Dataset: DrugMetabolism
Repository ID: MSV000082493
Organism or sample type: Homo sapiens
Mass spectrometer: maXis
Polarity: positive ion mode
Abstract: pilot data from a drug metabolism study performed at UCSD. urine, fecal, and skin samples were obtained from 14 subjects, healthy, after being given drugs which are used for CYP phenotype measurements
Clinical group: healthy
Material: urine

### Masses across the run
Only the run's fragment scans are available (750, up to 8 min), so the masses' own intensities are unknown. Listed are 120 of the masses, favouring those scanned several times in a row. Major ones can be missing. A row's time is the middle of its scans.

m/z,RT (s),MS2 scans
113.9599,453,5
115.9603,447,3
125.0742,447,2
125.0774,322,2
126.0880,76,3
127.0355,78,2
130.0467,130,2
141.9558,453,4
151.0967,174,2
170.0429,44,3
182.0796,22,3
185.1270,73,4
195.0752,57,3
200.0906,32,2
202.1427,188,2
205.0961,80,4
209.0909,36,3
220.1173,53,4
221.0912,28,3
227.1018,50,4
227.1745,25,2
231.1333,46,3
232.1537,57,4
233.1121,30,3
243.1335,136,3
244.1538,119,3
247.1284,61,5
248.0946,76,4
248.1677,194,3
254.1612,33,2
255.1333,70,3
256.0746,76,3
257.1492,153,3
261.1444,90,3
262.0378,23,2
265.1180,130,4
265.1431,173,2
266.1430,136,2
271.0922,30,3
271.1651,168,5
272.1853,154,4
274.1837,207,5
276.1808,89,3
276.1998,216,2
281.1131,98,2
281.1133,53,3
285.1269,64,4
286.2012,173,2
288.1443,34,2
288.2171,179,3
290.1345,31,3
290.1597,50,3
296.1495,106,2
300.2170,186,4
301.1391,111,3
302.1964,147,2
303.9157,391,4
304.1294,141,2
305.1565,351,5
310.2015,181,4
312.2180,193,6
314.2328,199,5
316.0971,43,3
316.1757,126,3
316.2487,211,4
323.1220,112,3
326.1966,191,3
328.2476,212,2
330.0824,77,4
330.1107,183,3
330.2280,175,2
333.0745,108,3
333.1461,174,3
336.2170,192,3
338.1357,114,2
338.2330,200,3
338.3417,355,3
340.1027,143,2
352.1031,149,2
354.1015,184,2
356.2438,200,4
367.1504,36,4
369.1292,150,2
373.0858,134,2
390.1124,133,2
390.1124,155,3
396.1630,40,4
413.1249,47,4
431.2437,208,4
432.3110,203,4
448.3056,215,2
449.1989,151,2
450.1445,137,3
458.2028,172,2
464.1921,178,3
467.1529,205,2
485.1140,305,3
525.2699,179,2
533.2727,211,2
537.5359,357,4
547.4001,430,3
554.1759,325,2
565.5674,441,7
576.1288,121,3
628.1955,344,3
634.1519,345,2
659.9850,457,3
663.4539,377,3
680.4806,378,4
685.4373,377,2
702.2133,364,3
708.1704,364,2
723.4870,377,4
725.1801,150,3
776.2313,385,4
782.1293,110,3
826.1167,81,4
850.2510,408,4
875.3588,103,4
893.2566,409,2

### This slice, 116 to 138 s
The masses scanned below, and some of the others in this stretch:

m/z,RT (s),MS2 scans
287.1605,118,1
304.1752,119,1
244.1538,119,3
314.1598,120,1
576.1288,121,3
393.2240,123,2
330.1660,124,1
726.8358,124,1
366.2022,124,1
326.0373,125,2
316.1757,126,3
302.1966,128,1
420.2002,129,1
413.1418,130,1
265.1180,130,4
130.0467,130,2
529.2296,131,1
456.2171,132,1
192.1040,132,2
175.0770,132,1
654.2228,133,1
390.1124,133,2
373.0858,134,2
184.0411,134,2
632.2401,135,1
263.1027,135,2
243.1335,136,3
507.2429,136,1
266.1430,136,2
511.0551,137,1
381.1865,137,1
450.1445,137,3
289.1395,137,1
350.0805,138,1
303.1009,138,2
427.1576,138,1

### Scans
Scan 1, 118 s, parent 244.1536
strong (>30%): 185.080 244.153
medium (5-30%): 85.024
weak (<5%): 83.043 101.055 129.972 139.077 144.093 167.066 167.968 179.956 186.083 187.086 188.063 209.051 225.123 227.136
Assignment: The ion is C12H22NO4+.
Peak formulas, by exact mass: 185.080 = C9H13O4+ (loss of C3H9N); 244.153 = C12H22NO4+ (precursor)

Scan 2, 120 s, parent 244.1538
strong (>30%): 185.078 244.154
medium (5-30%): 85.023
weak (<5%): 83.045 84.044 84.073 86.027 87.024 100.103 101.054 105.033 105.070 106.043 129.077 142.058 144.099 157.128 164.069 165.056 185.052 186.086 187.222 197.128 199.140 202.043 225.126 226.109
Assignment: The ion is C12H22NO4+. Likely class: Fatty Acyls.
Peak formulas, by exact mass: 185.078 = C9H13O4+ (loss of C3H9N); 244.154 = C12H22NO4+ (precursor)

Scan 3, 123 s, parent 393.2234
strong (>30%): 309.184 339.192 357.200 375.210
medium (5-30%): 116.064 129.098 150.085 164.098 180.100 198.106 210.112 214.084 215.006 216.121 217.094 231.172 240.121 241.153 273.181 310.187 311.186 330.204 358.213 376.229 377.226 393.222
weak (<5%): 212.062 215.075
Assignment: Tentative composition C22H33O6+. This spectrum alone may not be enough to confirm it.

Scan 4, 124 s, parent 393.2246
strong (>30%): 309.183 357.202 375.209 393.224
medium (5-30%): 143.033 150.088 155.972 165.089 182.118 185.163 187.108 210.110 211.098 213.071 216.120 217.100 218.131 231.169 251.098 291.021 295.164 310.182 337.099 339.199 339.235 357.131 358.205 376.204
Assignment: Tentative composition C22H33O6+. This spectrum alone may not be enough to confirm it.
Peak formulas, by exact mass: 143.033 = C6H7O4+; 165.089 = C10H13O2+; 309.183 = C21H25O2+; 357.202 = C22H29O4+ (loss of 2 H2O); 393.224 = C22H33O6+ (precursor)
Chance of each structure: 7% Forskolin, C=CC1(C)CC(=O)C2(O)C(C)(O1)C(OC(C)=O)C(O)C1C(C)(C)CCC(O)C12C as [M+H-H2O]+; 4% C=CC1(C)CC(=O)C2(O)C(C)(O1)C(OC(C)=O)C=C1C(C)(C)CCC(O)C12C as [M+H]+; 3% C=CC1(C)CC(=O)C23C(C)(O1)C(OC(C)=O)C2(O)C1C(C)(C)CCC(O)C13C as [M+H]+; 86% other

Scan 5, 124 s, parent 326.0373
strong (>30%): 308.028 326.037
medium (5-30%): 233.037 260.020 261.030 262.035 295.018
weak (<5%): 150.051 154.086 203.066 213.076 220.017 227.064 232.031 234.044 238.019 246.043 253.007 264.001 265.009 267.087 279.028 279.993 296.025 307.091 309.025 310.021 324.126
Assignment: [M+H]+ of C11H11N5O3S2, probably Urothion, CSc1c(C(O)CO)sc2nc3nc(N)[nH]c(=O)c3nc12.
Peak formulas, by exact mass: 213.076 = C11H9N4O+ (loss of H3NO2S2); 220.017 = C9H6N3O2S+ (loss of C2H6N2OS); 234.044 = C9H8N5OS+ (loss of C2H4O2S); 246.043 = C10H8N5OS+ (loss of CH4O2S); 253.007 = C10H9N2O2S2+ (loss of CH3N3O); 260.020 = C10H6N5O2S+; 264.001 = C9H6N5OS2+ from *c1sc2nc3nc(N)[nH]c(=O)c3nc2c1SC; 279.993 = C9H6N5O2S2+ (loss of C2H6O); 296.025 = C10H10N5O2S2+ (loss of CH2O); 308.028 = C11H10N5O2S2+ (loss of H2O); 326.037 = C11H12N5O3S2+ (precursor)
Chance of each structure for C11H11N5O3S2 [M+H]+: 74% Urothion, CSc1c(C(O)CO)sc2nc3nc(N)[nH]c(=O)c3nc12; 26% other

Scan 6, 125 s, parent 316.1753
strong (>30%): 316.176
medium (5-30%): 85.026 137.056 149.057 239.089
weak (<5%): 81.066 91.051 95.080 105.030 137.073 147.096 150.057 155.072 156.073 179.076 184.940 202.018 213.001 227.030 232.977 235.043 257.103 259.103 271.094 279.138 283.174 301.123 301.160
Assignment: Tentative composition C15H26NO6+. This scan alone may not settle the call.

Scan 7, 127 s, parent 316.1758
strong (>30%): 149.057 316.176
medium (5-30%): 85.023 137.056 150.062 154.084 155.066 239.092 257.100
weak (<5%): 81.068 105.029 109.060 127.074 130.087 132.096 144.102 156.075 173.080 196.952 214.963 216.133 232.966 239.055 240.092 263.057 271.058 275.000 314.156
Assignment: [M+NH4]+ of C15H22O6; best candidate, uncertain: 2-[2-[2-(2-hydroxyethoxy)ethoxy]ethoxy]ethyl benzoate, O=C(OCCOCCOCCOCCO)c1ccccc1. This scan alone may not settle the call.
Peak formulas, by exact mass: 127.074 = C7H11O2+ (loss of C8H15NO4); 149.057 = C9H9O2+; 173.080 = C8H13O4+ (loss of C7H13NO2); 239.092 = C12H15O5+; 257.100 = C12H17O6+ (loss of C3H9N); 316.176 = C15H26NO6+ (precursor)
Chance of each structure for C15H22O6 [M+NH4]+: 70% 2-[2-[2-(2-hydroxyethoxy)ethoxy]ethoxy]ethyl benzoate, O=C(OCCOCCOCCOCCO)c1ccccc1; 30% other

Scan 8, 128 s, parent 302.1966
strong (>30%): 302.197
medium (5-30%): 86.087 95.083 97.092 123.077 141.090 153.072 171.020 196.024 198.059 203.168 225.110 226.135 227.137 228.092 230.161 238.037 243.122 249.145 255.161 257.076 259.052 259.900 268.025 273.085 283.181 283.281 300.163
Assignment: Tentative composition C15H28NO5+.

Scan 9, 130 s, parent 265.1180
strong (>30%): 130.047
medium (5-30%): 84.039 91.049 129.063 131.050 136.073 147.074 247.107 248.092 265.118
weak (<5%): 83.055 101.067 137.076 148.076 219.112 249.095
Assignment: The ion is C13H17N2O4+. Some main peaks are unassigned, so the spectrum may be mixed.

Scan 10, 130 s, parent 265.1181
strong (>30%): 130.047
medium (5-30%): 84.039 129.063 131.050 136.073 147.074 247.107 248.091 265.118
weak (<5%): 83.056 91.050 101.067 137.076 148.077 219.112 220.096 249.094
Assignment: The ion is C13H17N2O4+. Some main peaks are unassigned, so the spectrum may be mixed.

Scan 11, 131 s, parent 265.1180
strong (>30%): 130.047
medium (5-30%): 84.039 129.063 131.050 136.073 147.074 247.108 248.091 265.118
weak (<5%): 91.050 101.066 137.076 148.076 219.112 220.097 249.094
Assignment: The ion is C13H17N2O4+. This scan alone may not settle the call. Some main peaks are unassigned, so the spectrum may be mixed.

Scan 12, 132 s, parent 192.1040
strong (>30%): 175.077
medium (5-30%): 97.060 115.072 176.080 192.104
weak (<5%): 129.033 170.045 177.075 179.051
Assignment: Tentative composition C8H18NO2S+. This scan alone may not settle the call.
Peak formulas, by exact mass: 175.077 = C8H15O2S+ (loss of NH3); 192.104 = C8H18NO2S+ (precursor)

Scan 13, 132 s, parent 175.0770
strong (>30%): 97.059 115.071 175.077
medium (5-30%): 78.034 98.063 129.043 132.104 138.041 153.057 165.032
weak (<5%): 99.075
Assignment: Tentative composition C8H15O2S+. Another ion of the same compound would help confirm this. Some main peaks are unassigned, so the spectrum may be mixed.

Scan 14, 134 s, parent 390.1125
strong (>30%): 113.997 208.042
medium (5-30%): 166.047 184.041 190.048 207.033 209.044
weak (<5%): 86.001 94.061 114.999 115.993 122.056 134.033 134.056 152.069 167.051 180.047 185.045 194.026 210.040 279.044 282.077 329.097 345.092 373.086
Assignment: The ion is C18H20N3O5S+. Likely class: Lactams.
Peak formulas, by exact mass: 166.047 = C3H8N3O5+; 184.041 = C8H10NO2S+; 190.048 = C10H8NO3+; 208.042 = C10H10NO2S+ (loss of C8H10N2O3)

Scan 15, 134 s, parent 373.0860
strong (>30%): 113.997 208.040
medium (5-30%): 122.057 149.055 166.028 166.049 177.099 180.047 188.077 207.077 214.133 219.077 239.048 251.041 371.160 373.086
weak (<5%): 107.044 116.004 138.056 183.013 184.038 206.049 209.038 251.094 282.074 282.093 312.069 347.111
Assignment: The ion is C18H17N2O5S+. Another ion of the same compound would help confirm this.

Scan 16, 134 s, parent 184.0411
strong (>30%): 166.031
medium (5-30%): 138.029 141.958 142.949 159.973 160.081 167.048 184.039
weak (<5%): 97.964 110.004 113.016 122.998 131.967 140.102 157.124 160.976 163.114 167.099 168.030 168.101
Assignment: Losses from the precursor: H2O to 166.031. Ranked ion formulas (unconfirmed): C8H10NO2S+, score 0.28. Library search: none.

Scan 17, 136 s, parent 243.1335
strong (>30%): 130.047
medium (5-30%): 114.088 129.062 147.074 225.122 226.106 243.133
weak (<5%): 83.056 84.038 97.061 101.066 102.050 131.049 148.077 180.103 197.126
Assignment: The ion is C11H19N2O4+. Some main peaks are unassigned, so the spectrum may be mixed.

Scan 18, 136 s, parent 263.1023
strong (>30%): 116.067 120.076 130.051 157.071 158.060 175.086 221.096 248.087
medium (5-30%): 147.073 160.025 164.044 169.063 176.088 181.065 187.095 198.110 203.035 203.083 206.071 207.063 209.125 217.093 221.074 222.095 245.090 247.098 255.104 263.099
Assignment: C13H15N2O4+; most likely C13H14N2O4 as [M+H]+. No structure assigned. Some main peaks are unassigned, so the spectrum may be mixed.

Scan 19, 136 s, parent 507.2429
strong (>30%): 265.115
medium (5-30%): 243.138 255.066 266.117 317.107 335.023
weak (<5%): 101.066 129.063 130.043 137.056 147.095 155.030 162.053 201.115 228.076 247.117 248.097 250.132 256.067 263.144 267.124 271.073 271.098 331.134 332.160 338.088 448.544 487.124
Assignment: Tentative composition C22H36N4NaO8+. This scan alone may not settle the call.
Peak formulas, by exact mass: 243.138 = C16H19O2+

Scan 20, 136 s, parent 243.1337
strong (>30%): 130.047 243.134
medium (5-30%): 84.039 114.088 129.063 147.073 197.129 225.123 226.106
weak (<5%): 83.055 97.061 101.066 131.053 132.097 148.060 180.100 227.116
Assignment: C11H19N2O4+; most likely C11H18N2O4 as [M+H]+. No structure assigned. Some main peaks are unassigned, so the spectrum may be mixed.

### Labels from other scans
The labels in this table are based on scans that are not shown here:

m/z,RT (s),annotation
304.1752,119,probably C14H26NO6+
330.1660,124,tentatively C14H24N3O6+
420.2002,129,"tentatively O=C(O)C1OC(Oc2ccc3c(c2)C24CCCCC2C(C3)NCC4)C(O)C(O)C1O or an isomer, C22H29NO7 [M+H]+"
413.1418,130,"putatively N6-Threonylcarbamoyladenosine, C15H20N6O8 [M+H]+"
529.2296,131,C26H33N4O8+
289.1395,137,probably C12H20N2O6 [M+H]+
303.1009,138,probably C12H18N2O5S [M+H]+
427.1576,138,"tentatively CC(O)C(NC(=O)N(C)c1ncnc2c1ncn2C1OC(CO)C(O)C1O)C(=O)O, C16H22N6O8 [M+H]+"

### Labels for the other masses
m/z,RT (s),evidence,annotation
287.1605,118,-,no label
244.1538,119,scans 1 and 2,C12H22NO4+
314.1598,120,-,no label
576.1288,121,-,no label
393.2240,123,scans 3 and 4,tentatively C22H33O6+
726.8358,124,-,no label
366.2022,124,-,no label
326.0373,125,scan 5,"likely Urothion, C11H11N5O3S2 [M+H]+"
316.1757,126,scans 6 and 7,"tentatively 2-[2-[2-(2-hydroxyethoxy)ethoxy]ethoxy]ethyl benzoate, C15H22O6 [M+NH4]+, usually a lab contaminant"
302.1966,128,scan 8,tentatively C15H28NO5+
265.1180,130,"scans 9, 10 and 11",probably C13H17N2O4+ (the spectrum may be mixed)
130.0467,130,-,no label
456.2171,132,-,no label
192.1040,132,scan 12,tentatively C8H18NO2S+
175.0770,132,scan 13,tentatively C8H15O2S+ (the spectrum may be mixed)
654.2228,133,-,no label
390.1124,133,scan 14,C18H20N3O5S+
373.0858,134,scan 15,probably C18H17N2O5S+
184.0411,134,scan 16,no label
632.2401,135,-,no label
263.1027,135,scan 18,probably C13H14N2O4 [M+H]+ (the spectrum may be mixed)
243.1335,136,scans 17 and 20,probably C11H18N2O4 [M+H]+ (the spectrum may be mixed)
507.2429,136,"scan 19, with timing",probably [2M+Na]+ of the molecule that gives 243.1335 (C11H18N2O4)
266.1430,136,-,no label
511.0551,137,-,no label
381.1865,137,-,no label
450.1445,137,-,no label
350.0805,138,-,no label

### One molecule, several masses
- At 136 s, 2 masses probably come from one molecule, C11H18N2O4: 243.1335 [M+H]+ and 507.2429 [2M+Na]+.